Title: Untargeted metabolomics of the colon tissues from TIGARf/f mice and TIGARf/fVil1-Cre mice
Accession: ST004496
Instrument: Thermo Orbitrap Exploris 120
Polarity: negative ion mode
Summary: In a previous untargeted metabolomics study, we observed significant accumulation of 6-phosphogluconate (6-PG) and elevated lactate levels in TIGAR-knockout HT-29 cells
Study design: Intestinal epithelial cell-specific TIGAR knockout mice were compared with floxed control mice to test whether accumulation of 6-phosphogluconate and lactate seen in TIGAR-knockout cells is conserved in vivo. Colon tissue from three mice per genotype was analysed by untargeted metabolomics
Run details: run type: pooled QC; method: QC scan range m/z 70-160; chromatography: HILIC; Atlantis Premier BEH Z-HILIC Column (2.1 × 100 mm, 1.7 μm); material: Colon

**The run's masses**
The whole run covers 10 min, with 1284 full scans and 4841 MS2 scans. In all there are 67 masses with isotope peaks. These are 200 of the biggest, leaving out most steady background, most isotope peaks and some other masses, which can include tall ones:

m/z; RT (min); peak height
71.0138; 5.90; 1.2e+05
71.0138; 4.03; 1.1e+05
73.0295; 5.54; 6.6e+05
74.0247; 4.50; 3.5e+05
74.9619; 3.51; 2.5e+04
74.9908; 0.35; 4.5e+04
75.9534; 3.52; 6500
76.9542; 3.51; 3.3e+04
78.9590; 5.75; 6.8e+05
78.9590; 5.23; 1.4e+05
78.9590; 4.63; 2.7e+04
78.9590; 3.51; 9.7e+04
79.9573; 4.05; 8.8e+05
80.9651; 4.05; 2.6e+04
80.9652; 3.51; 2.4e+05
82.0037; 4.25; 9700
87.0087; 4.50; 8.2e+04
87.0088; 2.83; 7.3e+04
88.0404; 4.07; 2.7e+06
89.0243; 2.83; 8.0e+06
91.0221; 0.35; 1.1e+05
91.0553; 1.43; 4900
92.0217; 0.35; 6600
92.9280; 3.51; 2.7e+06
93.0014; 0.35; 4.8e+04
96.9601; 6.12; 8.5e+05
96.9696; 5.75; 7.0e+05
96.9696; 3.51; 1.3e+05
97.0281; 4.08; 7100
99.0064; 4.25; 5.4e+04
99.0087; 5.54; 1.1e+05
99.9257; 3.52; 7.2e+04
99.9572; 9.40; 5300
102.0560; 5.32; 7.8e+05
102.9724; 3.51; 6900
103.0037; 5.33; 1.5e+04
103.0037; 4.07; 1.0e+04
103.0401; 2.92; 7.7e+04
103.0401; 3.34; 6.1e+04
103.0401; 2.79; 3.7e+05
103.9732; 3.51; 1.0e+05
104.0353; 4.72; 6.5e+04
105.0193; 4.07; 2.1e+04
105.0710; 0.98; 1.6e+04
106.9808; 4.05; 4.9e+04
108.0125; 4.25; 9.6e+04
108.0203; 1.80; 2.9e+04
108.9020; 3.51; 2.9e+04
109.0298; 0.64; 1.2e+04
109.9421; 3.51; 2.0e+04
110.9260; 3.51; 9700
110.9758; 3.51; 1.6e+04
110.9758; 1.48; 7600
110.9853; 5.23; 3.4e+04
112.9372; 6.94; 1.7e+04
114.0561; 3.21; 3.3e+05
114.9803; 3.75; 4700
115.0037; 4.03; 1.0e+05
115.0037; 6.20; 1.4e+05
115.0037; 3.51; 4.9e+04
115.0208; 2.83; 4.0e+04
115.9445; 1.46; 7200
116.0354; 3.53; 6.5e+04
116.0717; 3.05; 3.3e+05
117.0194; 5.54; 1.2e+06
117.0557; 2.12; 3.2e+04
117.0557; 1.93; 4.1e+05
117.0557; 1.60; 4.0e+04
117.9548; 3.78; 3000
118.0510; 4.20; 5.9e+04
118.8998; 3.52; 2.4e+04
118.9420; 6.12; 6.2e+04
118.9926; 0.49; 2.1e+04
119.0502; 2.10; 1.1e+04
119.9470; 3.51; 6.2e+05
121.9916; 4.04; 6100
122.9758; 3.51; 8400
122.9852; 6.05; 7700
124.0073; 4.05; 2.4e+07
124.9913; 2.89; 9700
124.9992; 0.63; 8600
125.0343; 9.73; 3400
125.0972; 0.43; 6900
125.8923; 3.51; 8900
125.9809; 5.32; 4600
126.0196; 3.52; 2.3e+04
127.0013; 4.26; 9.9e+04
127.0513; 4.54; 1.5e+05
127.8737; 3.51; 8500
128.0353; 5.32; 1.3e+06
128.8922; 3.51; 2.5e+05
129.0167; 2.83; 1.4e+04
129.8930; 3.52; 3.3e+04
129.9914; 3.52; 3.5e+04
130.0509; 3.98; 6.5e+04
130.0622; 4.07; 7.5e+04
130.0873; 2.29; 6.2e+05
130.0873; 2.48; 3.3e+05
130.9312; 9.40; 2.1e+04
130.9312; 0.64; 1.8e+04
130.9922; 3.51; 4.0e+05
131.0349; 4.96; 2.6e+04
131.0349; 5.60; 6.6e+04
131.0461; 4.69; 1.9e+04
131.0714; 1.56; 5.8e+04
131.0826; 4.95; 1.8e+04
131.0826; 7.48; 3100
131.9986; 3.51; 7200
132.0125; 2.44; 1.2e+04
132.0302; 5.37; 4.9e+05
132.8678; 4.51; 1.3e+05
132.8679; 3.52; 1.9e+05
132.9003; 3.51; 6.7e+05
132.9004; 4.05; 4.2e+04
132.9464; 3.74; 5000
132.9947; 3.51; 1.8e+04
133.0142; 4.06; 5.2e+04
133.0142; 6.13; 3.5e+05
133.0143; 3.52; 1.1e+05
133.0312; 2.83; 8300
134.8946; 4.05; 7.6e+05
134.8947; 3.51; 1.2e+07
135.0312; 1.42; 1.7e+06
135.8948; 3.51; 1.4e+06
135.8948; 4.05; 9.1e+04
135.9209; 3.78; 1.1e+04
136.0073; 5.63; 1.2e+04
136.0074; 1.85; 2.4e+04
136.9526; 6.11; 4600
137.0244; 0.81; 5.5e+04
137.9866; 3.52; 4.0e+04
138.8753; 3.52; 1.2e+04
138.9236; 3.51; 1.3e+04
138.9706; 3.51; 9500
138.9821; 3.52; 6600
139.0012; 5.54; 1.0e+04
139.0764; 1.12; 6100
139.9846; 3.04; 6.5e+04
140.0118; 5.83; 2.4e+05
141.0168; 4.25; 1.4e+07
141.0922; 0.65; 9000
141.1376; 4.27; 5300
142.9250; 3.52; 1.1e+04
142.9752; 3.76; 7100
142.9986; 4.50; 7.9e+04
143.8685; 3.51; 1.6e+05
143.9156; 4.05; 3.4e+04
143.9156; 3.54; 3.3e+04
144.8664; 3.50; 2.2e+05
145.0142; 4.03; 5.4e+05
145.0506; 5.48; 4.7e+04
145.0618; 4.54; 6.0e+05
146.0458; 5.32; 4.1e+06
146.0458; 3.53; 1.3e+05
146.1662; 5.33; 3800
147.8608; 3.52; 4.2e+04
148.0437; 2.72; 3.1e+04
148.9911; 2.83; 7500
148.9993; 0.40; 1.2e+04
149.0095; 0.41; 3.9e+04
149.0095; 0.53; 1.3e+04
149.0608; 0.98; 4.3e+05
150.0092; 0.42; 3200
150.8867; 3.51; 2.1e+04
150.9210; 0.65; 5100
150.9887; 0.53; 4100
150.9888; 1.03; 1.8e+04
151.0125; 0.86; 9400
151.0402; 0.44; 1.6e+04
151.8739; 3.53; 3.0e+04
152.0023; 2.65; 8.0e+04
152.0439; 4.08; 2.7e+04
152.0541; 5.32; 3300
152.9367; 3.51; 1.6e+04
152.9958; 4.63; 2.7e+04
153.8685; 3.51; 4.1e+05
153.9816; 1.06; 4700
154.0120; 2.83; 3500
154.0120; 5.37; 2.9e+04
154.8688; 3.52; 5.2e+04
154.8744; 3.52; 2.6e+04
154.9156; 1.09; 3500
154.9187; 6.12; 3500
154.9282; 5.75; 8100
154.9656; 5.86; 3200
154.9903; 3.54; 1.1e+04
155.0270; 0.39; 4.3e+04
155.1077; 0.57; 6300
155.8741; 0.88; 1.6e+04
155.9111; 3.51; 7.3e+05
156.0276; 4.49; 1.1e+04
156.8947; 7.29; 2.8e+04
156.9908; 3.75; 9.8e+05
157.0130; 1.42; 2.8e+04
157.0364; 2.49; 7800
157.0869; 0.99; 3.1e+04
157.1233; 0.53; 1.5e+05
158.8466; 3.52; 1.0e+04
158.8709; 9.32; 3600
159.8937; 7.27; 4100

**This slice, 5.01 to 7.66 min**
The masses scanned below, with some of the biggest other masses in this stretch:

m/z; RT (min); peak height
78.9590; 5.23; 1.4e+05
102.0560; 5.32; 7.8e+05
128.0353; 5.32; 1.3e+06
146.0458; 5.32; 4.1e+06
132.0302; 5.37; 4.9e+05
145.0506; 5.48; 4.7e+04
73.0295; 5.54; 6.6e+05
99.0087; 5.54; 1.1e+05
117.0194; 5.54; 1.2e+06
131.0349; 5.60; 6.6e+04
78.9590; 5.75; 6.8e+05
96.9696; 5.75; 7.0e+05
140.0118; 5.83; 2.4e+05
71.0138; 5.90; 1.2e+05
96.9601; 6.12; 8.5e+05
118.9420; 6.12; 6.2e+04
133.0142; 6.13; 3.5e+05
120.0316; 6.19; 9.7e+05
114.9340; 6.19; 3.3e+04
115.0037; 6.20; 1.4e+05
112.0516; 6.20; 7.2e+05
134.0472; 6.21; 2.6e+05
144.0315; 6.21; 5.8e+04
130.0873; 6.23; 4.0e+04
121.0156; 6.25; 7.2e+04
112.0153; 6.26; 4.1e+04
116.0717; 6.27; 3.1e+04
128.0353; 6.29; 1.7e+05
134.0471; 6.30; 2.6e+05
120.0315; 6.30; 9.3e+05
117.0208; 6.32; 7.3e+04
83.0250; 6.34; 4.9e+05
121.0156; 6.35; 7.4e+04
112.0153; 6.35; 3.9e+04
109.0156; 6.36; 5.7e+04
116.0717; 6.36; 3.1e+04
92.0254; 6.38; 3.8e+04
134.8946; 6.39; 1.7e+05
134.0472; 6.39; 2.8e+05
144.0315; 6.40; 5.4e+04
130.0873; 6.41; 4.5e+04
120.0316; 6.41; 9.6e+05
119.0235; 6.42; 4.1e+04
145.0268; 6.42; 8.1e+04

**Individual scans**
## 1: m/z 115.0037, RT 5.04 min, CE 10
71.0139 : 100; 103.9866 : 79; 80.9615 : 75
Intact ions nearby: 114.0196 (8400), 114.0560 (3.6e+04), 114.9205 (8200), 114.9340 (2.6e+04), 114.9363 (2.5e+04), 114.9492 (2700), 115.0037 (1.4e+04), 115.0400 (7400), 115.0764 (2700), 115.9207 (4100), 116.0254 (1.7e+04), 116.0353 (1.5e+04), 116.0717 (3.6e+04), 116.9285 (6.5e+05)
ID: Ion C4H3O4-, likely [M-H]- of C4H4O4; structure open. The spectrum may be mixed.

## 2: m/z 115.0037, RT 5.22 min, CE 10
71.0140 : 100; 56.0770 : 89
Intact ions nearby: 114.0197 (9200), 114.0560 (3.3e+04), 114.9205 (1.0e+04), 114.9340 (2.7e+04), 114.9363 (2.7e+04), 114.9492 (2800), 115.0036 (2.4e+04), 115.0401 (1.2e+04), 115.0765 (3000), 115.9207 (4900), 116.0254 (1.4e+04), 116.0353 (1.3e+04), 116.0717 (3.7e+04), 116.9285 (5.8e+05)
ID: Ion formula C4H3O4-; adduct and structure open. Another ion of the same compound would help confirm this. (p = 0.98).
Peak formulas, by exact mass: 71.0140 C3H3O2- (CO2 lost)

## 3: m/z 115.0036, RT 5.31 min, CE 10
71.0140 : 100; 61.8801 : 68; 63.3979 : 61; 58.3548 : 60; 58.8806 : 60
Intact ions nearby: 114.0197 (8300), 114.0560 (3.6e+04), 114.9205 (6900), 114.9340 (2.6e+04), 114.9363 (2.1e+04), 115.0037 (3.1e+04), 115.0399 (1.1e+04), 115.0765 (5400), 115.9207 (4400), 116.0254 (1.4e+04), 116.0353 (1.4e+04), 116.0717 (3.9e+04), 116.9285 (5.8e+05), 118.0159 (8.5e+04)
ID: Ion formula C4H3O4-; adduct and structure open. Another ion of the same compound would help confirm this. The spectrum may be mixed.

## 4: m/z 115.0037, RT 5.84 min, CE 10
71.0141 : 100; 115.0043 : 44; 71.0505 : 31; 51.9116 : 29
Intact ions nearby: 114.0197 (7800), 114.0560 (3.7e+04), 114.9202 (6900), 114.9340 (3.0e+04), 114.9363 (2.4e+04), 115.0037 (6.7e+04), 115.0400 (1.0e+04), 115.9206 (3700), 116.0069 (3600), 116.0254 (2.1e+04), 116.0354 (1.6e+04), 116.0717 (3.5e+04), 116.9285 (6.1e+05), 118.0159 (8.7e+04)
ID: Ion C4H3O4-, likely [M-H]- of C4H4O4; structure open. (p = 0.96).
Candidates for C4H4O4 [M-H]-, with the chance of each: Fumaric acid, O=C(O)C=CC(=O)O: 0.32; 2-oxooxetane-3-carboxylic acid, O=C(O)C1COC1=O: 0.08; 3-hydroxy-4-oxobut-2-enoic acid, O=CC(O)=CC(=O)O: 0.05; none of these: 0.55
Peak formulas, by exact mass: 71.0141 C3H3O2- (CO2 lost); 115.0043 C4H3O4- (precursor)

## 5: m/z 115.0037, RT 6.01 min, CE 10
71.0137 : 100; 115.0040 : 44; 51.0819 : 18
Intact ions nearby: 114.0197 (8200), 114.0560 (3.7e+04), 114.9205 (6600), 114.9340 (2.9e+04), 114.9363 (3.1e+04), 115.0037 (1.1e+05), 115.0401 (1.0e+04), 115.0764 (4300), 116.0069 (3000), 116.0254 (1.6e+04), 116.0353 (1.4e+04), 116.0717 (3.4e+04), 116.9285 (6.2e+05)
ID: [M-H-H2O]- of C4H6O5, probably Malic acid, O=C(O)CC(O)C(=O)O. Another ion of the same compound would help confirm this. (p = 0.73).
Peak formulas, by exact mass: 71.0137 C3H3O2- (CO2 lost); 115.0040 C4H3O4- (precursor)

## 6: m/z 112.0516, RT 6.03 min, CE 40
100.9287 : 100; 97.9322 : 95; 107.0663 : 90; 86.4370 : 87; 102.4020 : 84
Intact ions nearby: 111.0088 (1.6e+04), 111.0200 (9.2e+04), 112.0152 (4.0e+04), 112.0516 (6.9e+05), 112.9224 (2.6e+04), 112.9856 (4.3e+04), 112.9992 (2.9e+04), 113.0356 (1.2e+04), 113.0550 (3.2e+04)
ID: Best ion formula, uncertain: C4H6N3O-. Some main peaks are unassigned, so the spectrum may be mixed.

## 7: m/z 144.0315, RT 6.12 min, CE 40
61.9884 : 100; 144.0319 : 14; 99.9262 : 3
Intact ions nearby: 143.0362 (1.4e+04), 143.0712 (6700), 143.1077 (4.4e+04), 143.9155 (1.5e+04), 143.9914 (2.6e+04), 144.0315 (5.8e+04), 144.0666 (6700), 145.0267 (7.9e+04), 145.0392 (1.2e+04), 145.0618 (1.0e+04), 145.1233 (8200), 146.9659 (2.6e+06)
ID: Best ion formula, uncertain: C6H2N5-. Some main peaks are unassigned, so the spectrum may be mixed. The spectrum may be mixed.

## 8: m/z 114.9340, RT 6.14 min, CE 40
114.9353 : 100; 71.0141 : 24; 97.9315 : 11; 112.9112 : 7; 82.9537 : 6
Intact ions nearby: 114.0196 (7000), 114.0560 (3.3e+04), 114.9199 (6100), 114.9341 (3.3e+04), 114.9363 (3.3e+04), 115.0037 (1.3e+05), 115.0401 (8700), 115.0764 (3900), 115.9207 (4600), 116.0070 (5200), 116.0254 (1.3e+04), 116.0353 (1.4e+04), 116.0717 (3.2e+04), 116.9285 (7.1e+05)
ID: Reads as inorganic or metal-containing ion. (p = 0.65) The spectrum may be mixed.

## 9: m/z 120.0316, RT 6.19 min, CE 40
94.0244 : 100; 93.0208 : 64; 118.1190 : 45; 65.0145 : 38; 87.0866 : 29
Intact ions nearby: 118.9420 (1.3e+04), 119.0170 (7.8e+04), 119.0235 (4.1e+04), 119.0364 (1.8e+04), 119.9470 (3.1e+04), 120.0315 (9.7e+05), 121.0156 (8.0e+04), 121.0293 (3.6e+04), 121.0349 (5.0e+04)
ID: Ion C4H2N5-, likely [M-H]- of C4H3N5; structure open. Some main peaks are unassigned, so the spectrum may be mixed.

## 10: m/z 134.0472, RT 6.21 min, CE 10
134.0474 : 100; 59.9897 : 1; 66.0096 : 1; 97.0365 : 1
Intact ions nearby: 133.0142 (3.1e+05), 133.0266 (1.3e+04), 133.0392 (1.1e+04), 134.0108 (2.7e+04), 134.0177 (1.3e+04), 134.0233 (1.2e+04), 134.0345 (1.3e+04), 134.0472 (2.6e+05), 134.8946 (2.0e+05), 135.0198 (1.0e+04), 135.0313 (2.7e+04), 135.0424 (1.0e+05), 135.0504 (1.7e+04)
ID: Best ion formula, uncertain: C5H4N5-.

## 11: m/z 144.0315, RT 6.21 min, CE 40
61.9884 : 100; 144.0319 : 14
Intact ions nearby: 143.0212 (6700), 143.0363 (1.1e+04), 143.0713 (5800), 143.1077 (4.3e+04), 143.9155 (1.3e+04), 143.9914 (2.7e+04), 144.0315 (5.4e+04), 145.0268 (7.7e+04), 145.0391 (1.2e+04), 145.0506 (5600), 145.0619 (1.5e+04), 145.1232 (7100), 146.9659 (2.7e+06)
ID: Best ion formula, uncertain: C6H2N5-. Some main peaks are unassigned, so the spectrum may be mixed. The spectrum may be mixed.

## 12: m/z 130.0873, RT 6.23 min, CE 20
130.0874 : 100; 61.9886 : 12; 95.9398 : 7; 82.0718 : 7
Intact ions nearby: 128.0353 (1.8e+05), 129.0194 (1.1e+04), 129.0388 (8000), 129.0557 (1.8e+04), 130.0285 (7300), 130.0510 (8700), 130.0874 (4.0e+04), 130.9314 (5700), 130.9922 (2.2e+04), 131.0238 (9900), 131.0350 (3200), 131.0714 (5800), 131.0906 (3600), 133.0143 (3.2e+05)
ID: Best ion formula, uncertain: C6H12NO2-.

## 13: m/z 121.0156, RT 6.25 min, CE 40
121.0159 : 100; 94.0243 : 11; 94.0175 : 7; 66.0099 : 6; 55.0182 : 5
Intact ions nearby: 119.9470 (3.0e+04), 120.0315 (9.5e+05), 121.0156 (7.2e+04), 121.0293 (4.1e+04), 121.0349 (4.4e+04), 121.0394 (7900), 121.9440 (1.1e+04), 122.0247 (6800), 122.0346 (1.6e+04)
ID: Best ion formula, uncertain: C4HN4O-. This scan alone may not settle the call. The spectrum may be mixed.

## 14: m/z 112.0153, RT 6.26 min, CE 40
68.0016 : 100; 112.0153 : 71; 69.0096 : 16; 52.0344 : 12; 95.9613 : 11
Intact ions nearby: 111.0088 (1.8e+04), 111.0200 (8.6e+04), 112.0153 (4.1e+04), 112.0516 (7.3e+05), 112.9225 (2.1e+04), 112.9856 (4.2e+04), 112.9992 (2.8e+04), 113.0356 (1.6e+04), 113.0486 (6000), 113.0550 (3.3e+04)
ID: Ion C3H2N3O2-, likely [M-H]- of C3H3N3O2; structure open. (p = 0.89) The spectrum may be mixed.
Candidates for C3H3N3O2 [M-H]-, with the chance of each: Nitroimidazole, O=[N+]([O-])c1ncc[nH]1: 0.26; 2H-1,2,4-triazine-3,5-dione, O=c1cn[nH]c(=O)[nH]1: 0.04; 3-imino-2-nitrosoprop-2-enamide, N=C=C(N=O)C(N)=O: 0.03; none of these: 0.67
Peak formulas, by exact mass: 68.0016 C2N2O-•; 69.0096 C2HN2O- (HNCO lost); 112.0153 C3H2N3O2- (precursor)

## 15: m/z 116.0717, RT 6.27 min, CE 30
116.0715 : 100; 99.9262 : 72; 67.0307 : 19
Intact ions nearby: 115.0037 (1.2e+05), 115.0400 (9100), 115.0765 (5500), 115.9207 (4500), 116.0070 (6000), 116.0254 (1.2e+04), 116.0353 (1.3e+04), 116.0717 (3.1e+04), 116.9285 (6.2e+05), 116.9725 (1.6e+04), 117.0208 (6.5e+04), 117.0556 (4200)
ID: Best ion formula, uncertain: C5H10NO2-. The spectrum may be mixed.

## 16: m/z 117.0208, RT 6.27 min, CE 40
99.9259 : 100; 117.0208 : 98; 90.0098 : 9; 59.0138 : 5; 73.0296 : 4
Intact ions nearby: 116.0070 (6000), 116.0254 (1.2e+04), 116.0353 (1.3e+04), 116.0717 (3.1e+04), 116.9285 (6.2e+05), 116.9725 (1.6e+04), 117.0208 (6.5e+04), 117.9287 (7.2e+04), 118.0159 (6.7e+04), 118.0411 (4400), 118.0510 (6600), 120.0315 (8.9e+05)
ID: Reads as inorganic or metal-containing ion. (p = 0.80) The spectrum may be mixed.

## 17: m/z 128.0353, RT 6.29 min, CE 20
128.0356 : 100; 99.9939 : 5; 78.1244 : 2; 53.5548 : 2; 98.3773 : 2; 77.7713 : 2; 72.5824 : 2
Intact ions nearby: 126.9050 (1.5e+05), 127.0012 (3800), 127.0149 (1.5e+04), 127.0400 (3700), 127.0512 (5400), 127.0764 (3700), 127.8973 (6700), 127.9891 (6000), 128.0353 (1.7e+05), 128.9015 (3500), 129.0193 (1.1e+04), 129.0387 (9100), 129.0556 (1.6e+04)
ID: Ion formula C5H6NO3-; adduct and structure open. This scan alone may not settle the call.

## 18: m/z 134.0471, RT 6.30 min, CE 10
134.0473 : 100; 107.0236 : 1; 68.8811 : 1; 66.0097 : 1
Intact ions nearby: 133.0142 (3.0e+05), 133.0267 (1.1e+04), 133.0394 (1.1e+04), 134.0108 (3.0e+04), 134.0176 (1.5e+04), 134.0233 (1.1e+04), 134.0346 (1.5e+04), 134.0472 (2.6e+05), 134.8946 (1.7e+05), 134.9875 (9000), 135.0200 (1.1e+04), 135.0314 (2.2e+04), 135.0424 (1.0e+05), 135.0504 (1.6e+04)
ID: Ion formula C5H4N5-; adduct and structure open. (p = 0.99)

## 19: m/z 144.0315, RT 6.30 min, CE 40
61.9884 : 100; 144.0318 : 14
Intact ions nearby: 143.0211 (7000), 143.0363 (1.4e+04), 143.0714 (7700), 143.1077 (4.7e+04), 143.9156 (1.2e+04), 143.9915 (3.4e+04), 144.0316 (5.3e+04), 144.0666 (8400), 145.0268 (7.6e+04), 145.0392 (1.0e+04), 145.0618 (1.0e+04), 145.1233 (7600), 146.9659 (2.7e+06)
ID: Best ion formula, uncertain: C6H2N5-. Some main peaks are unassigned, so the spectrum may be mixed. The spectrum may be mixed.

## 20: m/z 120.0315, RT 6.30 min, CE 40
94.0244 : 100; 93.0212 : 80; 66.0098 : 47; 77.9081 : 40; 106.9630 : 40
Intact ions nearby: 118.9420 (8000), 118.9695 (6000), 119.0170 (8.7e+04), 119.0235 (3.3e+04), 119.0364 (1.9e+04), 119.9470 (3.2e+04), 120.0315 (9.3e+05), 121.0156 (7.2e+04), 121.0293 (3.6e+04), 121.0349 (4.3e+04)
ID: Ion C4H2N5-, likely [M-H]- of C4H3N5; structure open. Some main peaks are unassigned, so the spectrum may be mixed.

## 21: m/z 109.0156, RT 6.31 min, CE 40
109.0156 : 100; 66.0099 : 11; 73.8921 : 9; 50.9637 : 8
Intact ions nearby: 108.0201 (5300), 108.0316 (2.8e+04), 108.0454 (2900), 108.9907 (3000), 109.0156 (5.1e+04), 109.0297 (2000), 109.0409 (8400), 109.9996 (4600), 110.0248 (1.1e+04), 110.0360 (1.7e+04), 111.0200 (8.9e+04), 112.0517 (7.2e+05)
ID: Best ion formula, uncertain: C3HN4O-.

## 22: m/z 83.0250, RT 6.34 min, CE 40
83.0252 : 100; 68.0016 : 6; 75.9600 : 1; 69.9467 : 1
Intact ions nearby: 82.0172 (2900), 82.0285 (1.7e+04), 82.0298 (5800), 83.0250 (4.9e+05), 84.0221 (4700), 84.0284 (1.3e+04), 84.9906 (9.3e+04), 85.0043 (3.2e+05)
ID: Ion C3H3N2O-, likely [M-H]- of C3H4N2O; structure open. (p = 0.90).
Peak formulas, by exact mass: 68.0016 C2N2O-•; 83.0252 C3H3N2O- (precursor)

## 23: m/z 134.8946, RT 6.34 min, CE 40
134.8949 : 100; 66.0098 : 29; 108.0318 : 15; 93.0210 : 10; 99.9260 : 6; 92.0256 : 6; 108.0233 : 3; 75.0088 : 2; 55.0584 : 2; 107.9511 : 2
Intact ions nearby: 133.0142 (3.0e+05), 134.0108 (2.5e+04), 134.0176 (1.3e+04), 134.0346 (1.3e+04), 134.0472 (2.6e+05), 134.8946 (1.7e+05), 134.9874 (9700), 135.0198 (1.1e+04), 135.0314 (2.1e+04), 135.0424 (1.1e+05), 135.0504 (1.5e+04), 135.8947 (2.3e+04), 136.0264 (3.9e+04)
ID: No annotation. The spectrum may be mixed.

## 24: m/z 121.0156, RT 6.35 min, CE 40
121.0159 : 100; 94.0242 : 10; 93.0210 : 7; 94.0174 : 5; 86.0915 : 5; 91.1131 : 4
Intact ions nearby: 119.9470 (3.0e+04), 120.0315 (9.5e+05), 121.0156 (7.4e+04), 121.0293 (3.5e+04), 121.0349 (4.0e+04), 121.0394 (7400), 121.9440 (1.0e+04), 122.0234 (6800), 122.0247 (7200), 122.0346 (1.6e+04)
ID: Best ion formula, uncertain: C4HN4O-. This scan alone may not settle the call. The spectrum may be mixed.

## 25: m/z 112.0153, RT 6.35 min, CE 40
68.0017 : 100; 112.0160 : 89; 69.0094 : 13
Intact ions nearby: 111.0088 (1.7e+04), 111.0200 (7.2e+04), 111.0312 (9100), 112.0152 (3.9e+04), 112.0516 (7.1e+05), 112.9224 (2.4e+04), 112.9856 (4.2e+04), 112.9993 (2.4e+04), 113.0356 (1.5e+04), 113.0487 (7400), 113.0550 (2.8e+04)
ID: Ion C3H2N3O2-, likely [M-H]- of C3H3N3O2; structure open. (p = 0.98).
Peak formulas, by exact mass: 68.0017 C2N2O-•; 69.0094 C2HN2O- (HNCO lost); 112.0160 C3H2N3O2- (precursor)

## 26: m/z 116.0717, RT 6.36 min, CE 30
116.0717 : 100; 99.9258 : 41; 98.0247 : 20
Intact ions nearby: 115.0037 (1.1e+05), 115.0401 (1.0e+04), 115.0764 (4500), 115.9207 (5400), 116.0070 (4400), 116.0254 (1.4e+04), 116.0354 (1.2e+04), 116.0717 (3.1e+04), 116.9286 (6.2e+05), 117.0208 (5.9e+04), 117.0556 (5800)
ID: Ion C5H10NO2-, likely [M-H]- of C5H11NO2; structure open. The spectrum may be mixed.

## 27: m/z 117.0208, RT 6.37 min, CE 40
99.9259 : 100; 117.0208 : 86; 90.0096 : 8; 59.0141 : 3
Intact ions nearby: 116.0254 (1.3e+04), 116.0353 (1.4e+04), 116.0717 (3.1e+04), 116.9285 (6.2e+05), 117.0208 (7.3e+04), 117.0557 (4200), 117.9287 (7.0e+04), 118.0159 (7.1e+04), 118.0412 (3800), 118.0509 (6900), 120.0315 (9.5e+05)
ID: Reads as inorganic or metal-containing ion. (p = 0.65) The spectrum may be mixed.

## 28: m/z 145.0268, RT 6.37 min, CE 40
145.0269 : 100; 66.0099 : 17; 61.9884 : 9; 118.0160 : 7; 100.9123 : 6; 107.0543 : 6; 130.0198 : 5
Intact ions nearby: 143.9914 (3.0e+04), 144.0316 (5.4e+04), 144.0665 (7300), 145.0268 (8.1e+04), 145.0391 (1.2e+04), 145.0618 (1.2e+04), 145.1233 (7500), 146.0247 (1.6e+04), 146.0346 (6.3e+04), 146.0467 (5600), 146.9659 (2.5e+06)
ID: Ion formula C5HN6-; adduct and structure open.

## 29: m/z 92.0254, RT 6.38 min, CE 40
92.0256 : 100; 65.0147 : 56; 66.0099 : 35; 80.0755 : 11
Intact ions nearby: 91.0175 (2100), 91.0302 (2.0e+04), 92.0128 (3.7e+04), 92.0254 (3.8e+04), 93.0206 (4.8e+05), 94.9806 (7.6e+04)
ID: Ion C4H2N3-, likely [M-H]- of C4H3N3; structure open. (p = 0.90).
Peak formulas, by exact mass: 65.0147 C3HN2- (HCN lost); 92.0256 C4H2N3- (precursor)

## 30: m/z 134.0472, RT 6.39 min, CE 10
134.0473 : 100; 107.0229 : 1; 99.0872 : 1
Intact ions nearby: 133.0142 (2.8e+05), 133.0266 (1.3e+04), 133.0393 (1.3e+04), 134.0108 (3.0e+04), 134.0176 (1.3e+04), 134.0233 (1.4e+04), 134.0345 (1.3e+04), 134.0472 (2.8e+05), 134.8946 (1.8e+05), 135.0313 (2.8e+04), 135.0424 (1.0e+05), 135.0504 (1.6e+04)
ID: Ion formula C5H4N5-; adduct and structure open. This scan alone may not settle the call. (p = 0.98)

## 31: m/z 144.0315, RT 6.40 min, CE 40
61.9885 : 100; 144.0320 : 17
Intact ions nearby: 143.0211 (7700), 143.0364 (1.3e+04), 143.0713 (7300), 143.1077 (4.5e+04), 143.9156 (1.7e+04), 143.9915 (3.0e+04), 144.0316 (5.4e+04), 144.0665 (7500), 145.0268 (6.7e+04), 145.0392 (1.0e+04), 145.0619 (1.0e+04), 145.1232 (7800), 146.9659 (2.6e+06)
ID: Best ion formula, uncertain: C6H2N5-. Some main peaks are unassigned, so the spectrum may be mixed. The spectrum may be mixed.

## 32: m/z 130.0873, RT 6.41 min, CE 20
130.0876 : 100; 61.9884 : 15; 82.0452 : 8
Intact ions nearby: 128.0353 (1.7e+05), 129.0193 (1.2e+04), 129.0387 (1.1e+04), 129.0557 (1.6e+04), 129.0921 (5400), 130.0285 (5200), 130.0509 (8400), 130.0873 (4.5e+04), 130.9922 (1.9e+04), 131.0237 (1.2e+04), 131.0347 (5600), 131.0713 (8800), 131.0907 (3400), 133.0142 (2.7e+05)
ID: Ion formula C6H12NO2-; adduct and structure open. This scan alone may not settle the call.

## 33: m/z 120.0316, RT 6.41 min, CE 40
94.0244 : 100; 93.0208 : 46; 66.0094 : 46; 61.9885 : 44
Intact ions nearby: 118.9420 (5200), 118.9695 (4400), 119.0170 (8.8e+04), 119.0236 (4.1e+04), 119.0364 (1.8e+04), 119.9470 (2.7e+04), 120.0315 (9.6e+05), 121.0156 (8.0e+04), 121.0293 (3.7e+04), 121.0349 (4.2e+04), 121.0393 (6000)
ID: Best ion formula, uncertain: C4H2N5-. This scan alone may not settle the call. Some main peaks are unassigned, so the spectrum may be mixed.

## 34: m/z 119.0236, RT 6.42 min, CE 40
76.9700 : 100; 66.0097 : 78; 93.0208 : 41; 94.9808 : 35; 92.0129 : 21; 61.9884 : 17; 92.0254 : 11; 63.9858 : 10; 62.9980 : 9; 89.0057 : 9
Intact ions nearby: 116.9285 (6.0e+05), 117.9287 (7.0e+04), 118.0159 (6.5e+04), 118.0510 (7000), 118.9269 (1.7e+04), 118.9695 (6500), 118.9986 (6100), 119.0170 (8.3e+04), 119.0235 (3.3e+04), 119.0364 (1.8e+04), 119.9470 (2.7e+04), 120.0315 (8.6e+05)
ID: Unknown. The spectrum may be mixed.

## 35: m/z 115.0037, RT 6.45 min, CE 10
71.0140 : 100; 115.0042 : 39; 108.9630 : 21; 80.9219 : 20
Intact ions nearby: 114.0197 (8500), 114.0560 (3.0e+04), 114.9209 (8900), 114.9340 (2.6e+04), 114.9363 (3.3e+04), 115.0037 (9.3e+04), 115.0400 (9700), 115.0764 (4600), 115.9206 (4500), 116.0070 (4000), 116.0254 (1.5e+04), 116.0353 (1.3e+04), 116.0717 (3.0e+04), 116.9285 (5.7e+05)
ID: Ion C4H3O4-, likely [M-H]- of C4H4O4; structure open. (p = 0.96).
Candidates for C4H4O4 [M-H]-, with the chance of each: Fumaric acid, O=C(O)C=CC(=O)O: 0.32; 3-hydroxy-4-oxobut-2-enoic acid, O=CC(O)=CC(=O)O: 0.05; 2-methyl-3-oxooxirane-2-carboxylic acid, CC1(C(=O)O)OC1=O: 0.05; none of these: 0.58
Peak formulas, by exact mass: 71.0140 C3H3O2- (CO2 lost); 115.0042 C4H3O4- (precursor)

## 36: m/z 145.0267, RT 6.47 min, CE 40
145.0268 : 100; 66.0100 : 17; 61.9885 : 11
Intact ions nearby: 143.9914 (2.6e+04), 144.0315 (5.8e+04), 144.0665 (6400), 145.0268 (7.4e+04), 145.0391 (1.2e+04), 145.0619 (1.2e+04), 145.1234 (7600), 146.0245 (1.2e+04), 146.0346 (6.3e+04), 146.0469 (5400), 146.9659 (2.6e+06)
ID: Best ion formula, uncertain: C5HN6-. This scan alone may not settle the call.

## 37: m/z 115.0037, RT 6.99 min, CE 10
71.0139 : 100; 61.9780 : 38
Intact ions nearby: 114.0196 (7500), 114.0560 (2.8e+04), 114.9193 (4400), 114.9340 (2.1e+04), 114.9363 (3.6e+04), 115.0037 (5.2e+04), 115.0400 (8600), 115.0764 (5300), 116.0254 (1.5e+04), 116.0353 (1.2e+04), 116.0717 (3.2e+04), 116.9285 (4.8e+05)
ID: [M-H]- of C4H4O4; best candidate, uncertain: Fumaric acid, O=C(O)C=CC(=O)O. This scan alone may not settle the call. (p = 0.62) The spectrum may be mixed.
Candidates for C4H4O4 [M-H]-, with the chance of each: Fumaric acid, O=C(O)C=CC(=O)O: 0.62; none of these: 0.38
Peak formulas, by exact mass: 71.0139 C3H3O2- (CO2 lost)

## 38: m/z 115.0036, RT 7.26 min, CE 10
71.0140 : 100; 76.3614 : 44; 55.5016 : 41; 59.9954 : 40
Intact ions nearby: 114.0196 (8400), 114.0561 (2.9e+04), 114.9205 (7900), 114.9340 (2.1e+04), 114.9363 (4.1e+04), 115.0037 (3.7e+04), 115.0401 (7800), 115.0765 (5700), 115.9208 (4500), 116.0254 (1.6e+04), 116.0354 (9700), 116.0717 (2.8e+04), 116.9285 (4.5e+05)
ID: Ion formula C4H3O4-; adduct and structure open. This scan alone may not settle the call. The spectrum may be mixed.

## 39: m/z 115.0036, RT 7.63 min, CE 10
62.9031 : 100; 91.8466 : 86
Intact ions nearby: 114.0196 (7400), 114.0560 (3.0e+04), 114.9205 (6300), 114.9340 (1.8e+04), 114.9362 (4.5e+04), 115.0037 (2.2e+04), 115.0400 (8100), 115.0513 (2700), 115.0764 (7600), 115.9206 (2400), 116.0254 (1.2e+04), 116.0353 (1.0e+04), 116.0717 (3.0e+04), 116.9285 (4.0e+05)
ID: Ion formula C4H3O4-; adduct and structure open. This scan alone may not settle the call. The spectrum may be mixed.

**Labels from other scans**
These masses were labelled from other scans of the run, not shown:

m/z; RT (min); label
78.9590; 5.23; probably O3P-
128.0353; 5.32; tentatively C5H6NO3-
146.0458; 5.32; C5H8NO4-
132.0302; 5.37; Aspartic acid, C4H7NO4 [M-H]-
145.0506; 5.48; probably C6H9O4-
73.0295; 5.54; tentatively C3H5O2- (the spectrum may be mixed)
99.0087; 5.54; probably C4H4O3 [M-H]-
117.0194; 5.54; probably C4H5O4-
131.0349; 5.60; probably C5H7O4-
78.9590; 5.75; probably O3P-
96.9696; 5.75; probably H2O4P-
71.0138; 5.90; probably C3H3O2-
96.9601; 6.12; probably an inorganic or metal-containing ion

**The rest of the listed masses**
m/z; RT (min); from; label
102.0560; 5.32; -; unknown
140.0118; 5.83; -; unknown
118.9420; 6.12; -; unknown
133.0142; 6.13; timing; probably [M-H]- of the molecule that gives 115.0037 (likely Malic acid)
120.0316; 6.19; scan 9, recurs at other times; probably C4H3N5 [M-H]- (the spectrum may be mixed) (perhaps background, or a peak's tail)
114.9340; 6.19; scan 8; probably an inorganic or metal-containing ion
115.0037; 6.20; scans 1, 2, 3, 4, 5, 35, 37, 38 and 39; likely Malic acid, C4H6O5 [M-H-H2O]-
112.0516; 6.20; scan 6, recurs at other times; tentatively C4H6N3O- (the spectrum may be mixed) (perhaps background, or a peak's tail)
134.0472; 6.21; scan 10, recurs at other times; tentatively C5H4N5- (perhaps background, or a peak's tail)
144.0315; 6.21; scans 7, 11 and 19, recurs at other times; tentatively C6H2N5- (the spectrum may be mixed) (perhaps background, or a peak's tail)
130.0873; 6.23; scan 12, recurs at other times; tentatively C6H12NO2- (perhaps background, or a peak's tail)
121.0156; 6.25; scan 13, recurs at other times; tentatively C4HN4O- (the spectrum may be mixed) (perhaps background, or a peak's tail)
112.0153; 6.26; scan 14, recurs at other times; probably C3H3N3O2 [M-H]- (the spectrum may be mixed) (perhaps background, or a peak's tail)
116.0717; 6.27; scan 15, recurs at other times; tentatively C5H10NO2- (the spectrum may be mixed) (perhaps background, or a peak's tail)
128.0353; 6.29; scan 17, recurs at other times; probably C5H6NO3- (perhaps background, or a peak's tail)
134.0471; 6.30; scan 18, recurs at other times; C5H4N5- (perhaps background, or a peak's tail)
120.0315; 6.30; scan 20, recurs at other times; probably C4H3N5 [M-H]- (the spectrum may be mixed) (perhaps background, or a peak's tail)
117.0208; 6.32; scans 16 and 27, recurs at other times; probably an inorganic or metal-containing ion (perhaps background, or a peak's tail)
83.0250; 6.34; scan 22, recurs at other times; probably C3H4N2O [M-H]- (perhaps background, or a peak's tail)
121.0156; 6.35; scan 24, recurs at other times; tentatively C4HN4O- (the spectrum may be mixed) (perhaps background, or a peak's tail)
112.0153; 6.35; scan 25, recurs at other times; probably C3H3N3O2 [M-H]- (perhaps background, or a peak's tail)
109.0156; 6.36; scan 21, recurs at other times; tentatively C3HN4O- (perhaps background, or a peak's tail)
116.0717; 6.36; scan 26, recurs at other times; probably C5H11NO2 [M-H]- (the spectrum may be mixed) (perhaps background, or a peak's tail)
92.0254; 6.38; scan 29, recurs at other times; probably C4H3N3 [M-H]- (perhaps background, or a peak's tail)
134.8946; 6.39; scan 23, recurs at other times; unknown (perhaps background, or a peak's tail)
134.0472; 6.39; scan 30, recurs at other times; probably C5H4N5- (perhaps background, or a peak's tail)
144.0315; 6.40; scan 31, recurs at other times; tentatively C6H2N5- (the spectrum may be mixed) (perhaps background, or a peak's tail)
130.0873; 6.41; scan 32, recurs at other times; probably C6H12NO2- (perhaps background, or a peak's tail)
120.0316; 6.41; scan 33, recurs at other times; tentatively C4H2N5- (the spectrum may be mixed) (perhaps background, or a peak's tail)
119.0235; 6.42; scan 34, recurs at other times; unknown (perhaps background, or a peak's tail)
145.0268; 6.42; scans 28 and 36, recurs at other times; probably C5HN6- (perhaps background, or a peak's tail)

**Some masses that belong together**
- At 6.20 min, 2 masses probably come from one molecule, likely Malic acid (C4H6O5): 115.0037 [M-H-H2O]- and 133.0142 [M-H]-.